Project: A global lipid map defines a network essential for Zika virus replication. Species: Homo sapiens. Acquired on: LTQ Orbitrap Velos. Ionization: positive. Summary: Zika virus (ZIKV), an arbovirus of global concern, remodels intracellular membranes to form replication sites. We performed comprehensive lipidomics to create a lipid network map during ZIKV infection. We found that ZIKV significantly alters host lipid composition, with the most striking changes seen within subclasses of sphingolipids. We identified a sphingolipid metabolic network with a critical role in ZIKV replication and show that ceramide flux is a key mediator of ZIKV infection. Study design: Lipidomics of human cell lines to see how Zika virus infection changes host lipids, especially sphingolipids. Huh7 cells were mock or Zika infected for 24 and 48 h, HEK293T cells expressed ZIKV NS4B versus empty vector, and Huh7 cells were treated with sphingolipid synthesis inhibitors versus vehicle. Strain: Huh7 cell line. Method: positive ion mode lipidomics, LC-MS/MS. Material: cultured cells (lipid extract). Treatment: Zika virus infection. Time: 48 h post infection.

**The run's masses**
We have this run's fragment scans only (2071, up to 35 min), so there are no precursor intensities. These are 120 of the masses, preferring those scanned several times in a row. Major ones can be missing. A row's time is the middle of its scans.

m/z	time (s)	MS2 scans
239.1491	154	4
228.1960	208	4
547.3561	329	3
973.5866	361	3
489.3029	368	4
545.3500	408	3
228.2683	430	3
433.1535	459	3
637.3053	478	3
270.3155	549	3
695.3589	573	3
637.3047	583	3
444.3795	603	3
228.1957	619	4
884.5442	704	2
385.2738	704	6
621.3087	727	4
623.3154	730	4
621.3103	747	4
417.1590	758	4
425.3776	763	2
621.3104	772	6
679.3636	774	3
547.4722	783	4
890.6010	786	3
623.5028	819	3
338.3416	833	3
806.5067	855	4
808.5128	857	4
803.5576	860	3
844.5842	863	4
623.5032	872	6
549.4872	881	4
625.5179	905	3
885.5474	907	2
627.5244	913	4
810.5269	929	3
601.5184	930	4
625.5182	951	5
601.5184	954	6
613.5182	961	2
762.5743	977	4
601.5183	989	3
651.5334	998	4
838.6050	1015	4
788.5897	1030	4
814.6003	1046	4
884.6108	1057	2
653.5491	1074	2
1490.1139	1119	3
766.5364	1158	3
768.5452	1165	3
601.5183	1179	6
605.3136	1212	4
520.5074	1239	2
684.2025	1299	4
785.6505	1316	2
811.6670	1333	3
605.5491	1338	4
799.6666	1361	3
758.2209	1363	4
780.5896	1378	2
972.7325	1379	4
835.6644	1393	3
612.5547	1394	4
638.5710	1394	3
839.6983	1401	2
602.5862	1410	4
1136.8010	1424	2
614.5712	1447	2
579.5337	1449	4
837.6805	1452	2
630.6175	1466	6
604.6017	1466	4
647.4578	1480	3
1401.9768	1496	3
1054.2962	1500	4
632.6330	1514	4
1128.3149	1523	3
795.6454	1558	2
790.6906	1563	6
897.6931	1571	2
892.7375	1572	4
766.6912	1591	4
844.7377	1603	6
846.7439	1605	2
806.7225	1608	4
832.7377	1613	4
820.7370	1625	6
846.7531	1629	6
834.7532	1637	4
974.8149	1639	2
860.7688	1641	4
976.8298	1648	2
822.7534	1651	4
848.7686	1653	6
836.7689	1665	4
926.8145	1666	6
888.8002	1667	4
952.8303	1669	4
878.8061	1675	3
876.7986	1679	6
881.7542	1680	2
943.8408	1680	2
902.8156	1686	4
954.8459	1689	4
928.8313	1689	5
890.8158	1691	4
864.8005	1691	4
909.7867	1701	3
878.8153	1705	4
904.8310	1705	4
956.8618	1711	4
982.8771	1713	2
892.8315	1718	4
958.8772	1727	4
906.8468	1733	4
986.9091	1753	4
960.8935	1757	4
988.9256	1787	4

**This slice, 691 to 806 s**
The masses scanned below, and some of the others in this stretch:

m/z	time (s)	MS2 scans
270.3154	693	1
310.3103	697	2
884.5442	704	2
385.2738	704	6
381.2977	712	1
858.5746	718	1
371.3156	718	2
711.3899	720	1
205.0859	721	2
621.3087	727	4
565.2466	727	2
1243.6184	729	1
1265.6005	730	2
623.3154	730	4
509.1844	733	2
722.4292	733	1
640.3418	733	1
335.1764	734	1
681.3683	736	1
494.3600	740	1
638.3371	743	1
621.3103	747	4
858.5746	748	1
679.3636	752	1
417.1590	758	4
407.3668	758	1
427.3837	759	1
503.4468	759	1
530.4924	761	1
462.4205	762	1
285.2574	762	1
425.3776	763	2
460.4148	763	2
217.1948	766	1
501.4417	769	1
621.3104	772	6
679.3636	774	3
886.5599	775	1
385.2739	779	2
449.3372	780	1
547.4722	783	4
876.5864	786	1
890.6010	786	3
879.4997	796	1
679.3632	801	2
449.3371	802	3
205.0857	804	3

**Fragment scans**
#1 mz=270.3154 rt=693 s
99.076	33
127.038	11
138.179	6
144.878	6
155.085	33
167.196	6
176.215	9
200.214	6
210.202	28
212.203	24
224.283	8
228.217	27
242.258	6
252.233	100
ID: Tentative composition C18H40N+. This scan alone may not settle the call. Some main peaks are unassigned, so the spectrum may be mixed.

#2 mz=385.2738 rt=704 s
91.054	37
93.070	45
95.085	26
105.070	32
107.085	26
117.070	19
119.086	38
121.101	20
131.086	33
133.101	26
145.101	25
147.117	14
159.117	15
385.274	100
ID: Composition C25H37O3+; not identified further.
Peaks:
- 91.054: C7H7+
- 93.070: C7H9+
- 95.085: C7H11+
- 105.070: C8H9+
- 107.085: C8H11+
- 117.070: C9H9+
- 119.086: C9H11+
- 121.101: C9H13+
- 131.086: C10H11+
- 133.101: C10H13+
- 145.101: C11H13+
- 147.117: C11H15+
- 159.117: C12H15+
- 385.274: precursor

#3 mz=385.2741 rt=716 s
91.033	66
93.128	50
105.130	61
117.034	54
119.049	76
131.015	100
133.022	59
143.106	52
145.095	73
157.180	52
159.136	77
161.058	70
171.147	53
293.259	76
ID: Composition C25H37O3+; not identified further. This scan alone may not settle the call. Some main peaks are unassigned, so the spectrum may be mixed.

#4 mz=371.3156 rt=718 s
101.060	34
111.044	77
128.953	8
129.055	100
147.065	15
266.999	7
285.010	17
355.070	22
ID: [M+H]+ of C22H42O4, probably Di(2-ethylhexyl) adipate, CCCCC(CC)COC(=O)CCCCC(=O)OCC(CC)CCCC.
Peaks:
- 101.060: C5H9O2+
- 111.044: C6H7O2+
- 129.055: C6H9O3+
- 147.065: C6H11O4+
Candidates for C22H42O4 [M+H]+, with the chance of each:
- Di(2-ethylhexyl) adipate, CCCCC(CC)COC(=O)CCCCC(=O)OCC(CC)CCCC, p=75%
- Dioctyl adipate, CCCCCCCCOC(=O)CCCCC(=O)OCCCCCCCC, p=7%
- something else, p=18%

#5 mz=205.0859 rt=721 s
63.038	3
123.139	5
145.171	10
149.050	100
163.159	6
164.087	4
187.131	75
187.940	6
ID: Likely inorganic or metal-containing ion. This scan alone may not settle the call.

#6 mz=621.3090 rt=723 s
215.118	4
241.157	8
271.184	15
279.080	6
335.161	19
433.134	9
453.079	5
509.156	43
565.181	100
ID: Composition C33H51O7P2+; not identified further. This scan alone may not settle the call. Some main peaks are unassigned, so the spectrum may be mixed.

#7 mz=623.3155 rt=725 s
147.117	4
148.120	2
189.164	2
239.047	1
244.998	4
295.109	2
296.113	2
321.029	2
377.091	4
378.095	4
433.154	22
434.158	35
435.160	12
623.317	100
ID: Tentative composition C33H51O7P2+. The selected precursor is its M+2 isotope peak.

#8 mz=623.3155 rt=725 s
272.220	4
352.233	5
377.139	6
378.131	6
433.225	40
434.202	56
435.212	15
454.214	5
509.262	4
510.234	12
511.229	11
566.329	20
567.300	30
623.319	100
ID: Tentative composition C33H51O7P2+. The selected precursor is its M+2 isotope peak.

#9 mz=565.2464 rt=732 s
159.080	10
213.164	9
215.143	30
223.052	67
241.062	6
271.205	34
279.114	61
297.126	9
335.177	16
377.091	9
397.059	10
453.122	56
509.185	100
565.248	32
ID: Tentative composition C29H43O7P2+.
Peaks:
- 159.080: C11H11O+
- 213.164: C16H21+
- 215.143: C15H19O+
- 223.052: C11H12O3P+
- 241.062: C11H14O4P+
- 271.205: C19H27O+
- 279.114: C15H20O3P+
- 297.126: C15H22O4P+
- 335.177: C19H28O3P+
- 377.091: C15H23O7P2+
- 397.059: C17H19O7P2+
- 453.122: C21H27O7P2+
- 509.185: C25H35O7P2+
- 565.248: precursor

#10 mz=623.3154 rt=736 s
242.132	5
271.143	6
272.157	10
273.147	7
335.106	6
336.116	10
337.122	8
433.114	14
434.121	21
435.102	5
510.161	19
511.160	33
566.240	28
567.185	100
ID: Tentative composition C33H51O7P2+. The selected precursor is its M+2 isotope peak.

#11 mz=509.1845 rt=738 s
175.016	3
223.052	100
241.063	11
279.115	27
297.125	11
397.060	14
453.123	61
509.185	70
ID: Likely metal adduct ion.

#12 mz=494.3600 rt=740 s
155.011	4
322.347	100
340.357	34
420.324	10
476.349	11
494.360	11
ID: Lipid LPE O-20:1 (C25H52NO6P, [M+H]+); chains and positions are not fixed.
Peaks:
- 155.011: C3H8O5P+
- 322.347: C22H44N+
- 340.357: C22H46NO+
- 420.324: C22H47NO4P+
- 476.349: C25H51NO5P+
- 494.360: precursor

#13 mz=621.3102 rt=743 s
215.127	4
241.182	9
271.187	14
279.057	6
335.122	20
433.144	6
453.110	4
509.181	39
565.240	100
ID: Composition C33H51O7P2+; not identified further. This scan alone may not settle the call. Some main peaks are unassigned, so the spectrum may be mixed.

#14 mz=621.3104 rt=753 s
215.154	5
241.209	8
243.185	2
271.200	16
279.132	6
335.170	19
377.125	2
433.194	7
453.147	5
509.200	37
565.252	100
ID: Composition C33H51O7P2+; not identified further. This scan alone may not settle the call.

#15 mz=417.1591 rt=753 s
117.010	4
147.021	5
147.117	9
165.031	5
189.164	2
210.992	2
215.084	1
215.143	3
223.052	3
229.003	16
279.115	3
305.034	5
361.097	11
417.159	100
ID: [M+H]+ of C19H30O6P2; best candidate, uncertain: CC(C)(C)c1ccc(OP2OCC3(COP(O)OC3)CO2)c(C(C)(C)C)c1.
Peaks:
- 147.021: C5H8O3P+
- 147.117: C11H15+
- 189.164: C14H21+
- 210.992: C5H9O5P2+
- 215.084: C10H16O3P+
- 215.143: C15H19O+
- 223.052: C11H12O3P+
- 229.003: C5H11O6P2+
- 279.115: C15H20O3P+
- 305.034: C11H15O6P2+
- 361.097: C15H23O6P2+
- 417.159: precursor
Candidates for C19H30O6P2 [M+H]+, with the chance of each:
- CC(C)(C)c1ccc(OP2OCC3(COP(O)OC3)CO2)c(C(C)(C)C)c1, p=58%
- something else, p=42%

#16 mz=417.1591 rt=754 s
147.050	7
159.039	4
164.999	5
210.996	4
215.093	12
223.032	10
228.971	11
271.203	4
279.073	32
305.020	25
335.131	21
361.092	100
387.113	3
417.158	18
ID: Tentative composition C19H31O6P2+. This scan alone may not settle the call. Some main peaks are unassigned, so the spectrum may be mixed.

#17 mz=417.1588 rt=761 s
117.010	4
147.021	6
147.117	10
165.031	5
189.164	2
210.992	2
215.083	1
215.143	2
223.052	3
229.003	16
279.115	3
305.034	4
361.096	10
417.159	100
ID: [M+H]+ of C19H30O6P2; best candidate, uncertain: CC(C)(C)c1ccc(OP2OCC3(COP(O)OC3)CO2)c(C(C)(C)C)c1.
Peaks:
- 147.021: C5H8O3P+
- 147.117: C11H15+
- 189.164: C14H21+
- 210.992: C5H9O5P2+
- 215.083: C10H16O3P+
- 215.143: C15H19O+
- 223.052: C11H12O3P+
- 229.003: C5H11O6P2+
- 279.115: C15H20O3P+
- 305.034: C11H15O6P2+
- 361.096: C15H23O6P2+
- 417.159: precursor
Candidates for C19H30O6P2 [M+H]+, with the chance of each:
- CC(C)(C)c1ccc(OP2OCC3(COP(O)OC3)CO2)c(C(C)(C)C)c1, p=58%
- something else, p=42%

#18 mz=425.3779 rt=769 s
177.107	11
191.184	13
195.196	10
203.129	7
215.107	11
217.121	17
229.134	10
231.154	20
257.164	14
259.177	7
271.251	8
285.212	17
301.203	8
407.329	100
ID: Tentative composition C30H49O+. This scan alone may not settle the call. Some main peaks are unassigned, so the spectrum may be mixed.

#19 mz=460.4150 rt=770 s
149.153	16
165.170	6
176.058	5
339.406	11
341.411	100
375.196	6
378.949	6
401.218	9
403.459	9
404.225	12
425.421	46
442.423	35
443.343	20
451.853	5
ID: Tentative composition C30H54NO2+. This scan alone may not settle the call. Some main peaks are unassigned, so the spectrum may be mixed.

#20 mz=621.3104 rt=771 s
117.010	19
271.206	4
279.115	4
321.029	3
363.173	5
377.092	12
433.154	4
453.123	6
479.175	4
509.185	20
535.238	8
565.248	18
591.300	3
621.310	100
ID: [M+H]+ of C33H50O7P2; best candidate, uncertain: CC(C)(C)c1ccc(OP2OCC3(CO2)COP(=O)(Oc2ccc(C(C)(C)C)cc2C(C)(C)C)OC3)c(C(C)(C)C)c1.
Peaks:
- 271.206: C19H27O+
- 279.115: C15H20O3P+
- 321.029: C11H15O7P2+
- 363.173: C20H28O4P+
- 377.092: C15H23O7P2+
- 433.154: C19H31O7P2+
- 453.123: C21H27O7P2+
- 479.175: C24H33O6P2+
- 509.185: C25H35O7P2+
- 535.238: C28H41O6P2+
- 565.248: C29H43O7P2+
- 591.300: C32H49O6P2+
- 621.310: precursor
Candidates for C33H50O7P2 [M+H]+, with the chance of each:
- CC(C)(C)c1ccc(OP2OCC3(CO2)COP(=O)(Oc2ccc(C(C)(C)C)cc2C(C)(C)C)OC3)c(C(C)(C)C)c1, p=55%
- something else, p=45%

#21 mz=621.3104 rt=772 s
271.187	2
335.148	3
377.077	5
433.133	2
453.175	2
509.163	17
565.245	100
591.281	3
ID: Tentative composition C33H51O7P2+. This scan alone may not settle the call.

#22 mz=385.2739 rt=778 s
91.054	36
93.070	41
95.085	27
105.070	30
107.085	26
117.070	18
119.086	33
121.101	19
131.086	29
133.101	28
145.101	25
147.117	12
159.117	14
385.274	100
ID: Composition C25H37O3+; not identified further.
Peaks:
- 91.054: C7H7+
- 93.070: C7H9+
- 95.085: C7H11+
- 105.070: C8H9+
- 107.085: C8H11+
- 117.070: C9H9+
- 119.086: C9H11+
- 121.101: C9H13+
- 131.086: C10H11+
- 133.101: C10H13+
- 145.101: C11H13+
- 147.117: C11H15+
- 159.117: C12H15+
- 385.274: precursor

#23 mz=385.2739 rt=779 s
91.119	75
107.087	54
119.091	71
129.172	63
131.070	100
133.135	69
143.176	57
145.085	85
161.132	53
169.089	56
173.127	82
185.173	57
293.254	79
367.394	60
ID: Composition C25H37O3+; not identified further. This scan alone may not settle the call. Some main peaks are unassigned, so the spectrum may be mixed.

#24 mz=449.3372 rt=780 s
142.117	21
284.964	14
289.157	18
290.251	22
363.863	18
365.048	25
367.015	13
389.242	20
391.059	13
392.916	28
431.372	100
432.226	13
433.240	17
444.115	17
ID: Tentative composition C26H45N2O4+. This scan alone may not settle the call. Some main peaks are unassigned, so the spectrum may be mixed.

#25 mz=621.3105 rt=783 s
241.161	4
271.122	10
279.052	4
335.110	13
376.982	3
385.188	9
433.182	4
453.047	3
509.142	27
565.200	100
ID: Composition C33H51O7P2+; not identified further. This scan alone may not settle the call. Some main peaks are unassigned, so the spectrum may be mixed.

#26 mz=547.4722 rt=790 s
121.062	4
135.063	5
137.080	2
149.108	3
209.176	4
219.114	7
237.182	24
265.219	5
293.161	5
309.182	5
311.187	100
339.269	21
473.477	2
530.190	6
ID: Composition C35H63O4+; not identified further. This scan alone may not settle the call. Some main peaks are unassigned, so the spectrum may be mixed.

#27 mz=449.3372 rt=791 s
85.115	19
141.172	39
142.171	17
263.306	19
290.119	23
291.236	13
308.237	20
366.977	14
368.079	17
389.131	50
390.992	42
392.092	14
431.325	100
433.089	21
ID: Tentative composition C26H45N2O4+. Some main peaks are unassigned, so the spectrum may be mixed.

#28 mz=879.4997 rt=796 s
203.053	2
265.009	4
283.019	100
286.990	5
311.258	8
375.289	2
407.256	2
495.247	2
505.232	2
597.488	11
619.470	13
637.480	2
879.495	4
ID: Lipid PI 36:5 (C45H77O13P, [M+Na]+); chains and positions are not fixed.
Peaks:
- 283.019: C6H13NaO9P+
- 311.258: C19H35O3+
- 879.495: precursor

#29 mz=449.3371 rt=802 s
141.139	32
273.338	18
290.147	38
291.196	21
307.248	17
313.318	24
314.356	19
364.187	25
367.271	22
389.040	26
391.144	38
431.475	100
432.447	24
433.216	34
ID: Tentative composition C26H45N2O4+. This scan alone may not settle the call. Some main peaks are unassigned, so the spectrum may be mixed.

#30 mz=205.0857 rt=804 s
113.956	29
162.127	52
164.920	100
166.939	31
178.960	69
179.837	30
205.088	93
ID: Likely inorganic or metal-containing ion. This scan alone may not settle the call.

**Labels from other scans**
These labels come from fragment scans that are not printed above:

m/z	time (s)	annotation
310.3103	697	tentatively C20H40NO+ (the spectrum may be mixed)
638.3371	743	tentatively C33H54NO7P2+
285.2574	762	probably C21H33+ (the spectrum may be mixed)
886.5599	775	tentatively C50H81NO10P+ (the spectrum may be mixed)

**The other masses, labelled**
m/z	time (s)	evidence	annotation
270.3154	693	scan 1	tentatively C18H40N+ (the spectrum may be mixed)
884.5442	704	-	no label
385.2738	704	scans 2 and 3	C25H37O3+
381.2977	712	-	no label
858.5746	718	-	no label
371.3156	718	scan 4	likely Di(2-ethylhexyl) adipate, C22H42O4 [M+H]+, usually a lab contaminant
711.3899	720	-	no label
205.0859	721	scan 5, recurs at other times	probably an inorganic or metal-containing ion (perhaps background, or a peak's tail)
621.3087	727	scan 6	probably C33H51O7P2+ (the spectrum may be mixed)
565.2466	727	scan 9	tentatively C29H43O7P2+
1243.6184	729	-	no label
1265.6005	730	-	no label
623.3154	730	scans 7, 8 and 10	perhaps an isotope peak of C33H51O7P2+
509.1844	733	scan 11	probably a metal adduct ion
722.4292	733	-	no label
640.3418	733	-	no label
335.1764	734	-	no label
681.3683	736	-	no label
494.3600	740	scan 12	LPE O-20:1, C25H52NO6P [M+H]+
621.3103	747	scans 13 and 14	probably C33H51O7P2+ (the spectrum may be mixed)
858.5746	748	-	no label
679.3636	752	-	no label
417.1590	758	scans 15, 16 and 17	tentatively CC(C)(C)c1ccc(OP2OCC3(COP(O)OC3)CO2)c(C(C)(C)C)c1, C19H30O6P2 [M+H]+, usually a lab contaminant
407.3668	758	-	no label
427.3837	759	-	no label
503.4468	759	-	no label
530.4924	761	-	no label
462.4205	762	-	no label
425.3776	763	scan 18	tentatively C30H49O+ (the spectrum may be mixed)
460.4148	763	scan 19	tentatively C30H54NO2+ (the spectrum may be mixed)
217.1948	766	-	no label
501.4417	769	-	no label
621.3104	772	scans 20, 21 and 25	tentatively CC(C)(C)c1ccc(OP2OCC3(CO2)COP(=O)(Oc2ccc(C(C)(C)C)cc2C(C)(C)C)OC3)c(C(C)(C)C)c1, C33H50O7P2 [M+H]+, usually a lab contaminant
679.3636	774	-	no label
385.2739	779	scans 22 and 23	C25H37O3+
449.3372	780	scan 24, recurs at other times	tentatively C26H45N2O4+ (the spectrum may be mixed) (perhaps background, or a peak's tail)
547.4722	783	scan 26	probably C35H63O4+ (the spectrum may be mixed)
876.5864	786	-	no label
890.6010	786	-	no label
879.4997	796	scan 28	PI 36:5, C45H77O13P [M+Na]+
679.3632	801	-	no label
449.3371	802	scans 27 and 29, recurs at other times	tentatively C26H45N2O4+ (the spectrum may be mixed) (perhaps background, or a peak's tail)
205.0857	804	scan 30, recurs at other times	probably an inorganic or metal-containing ion (perhaps background, or a peak's tail)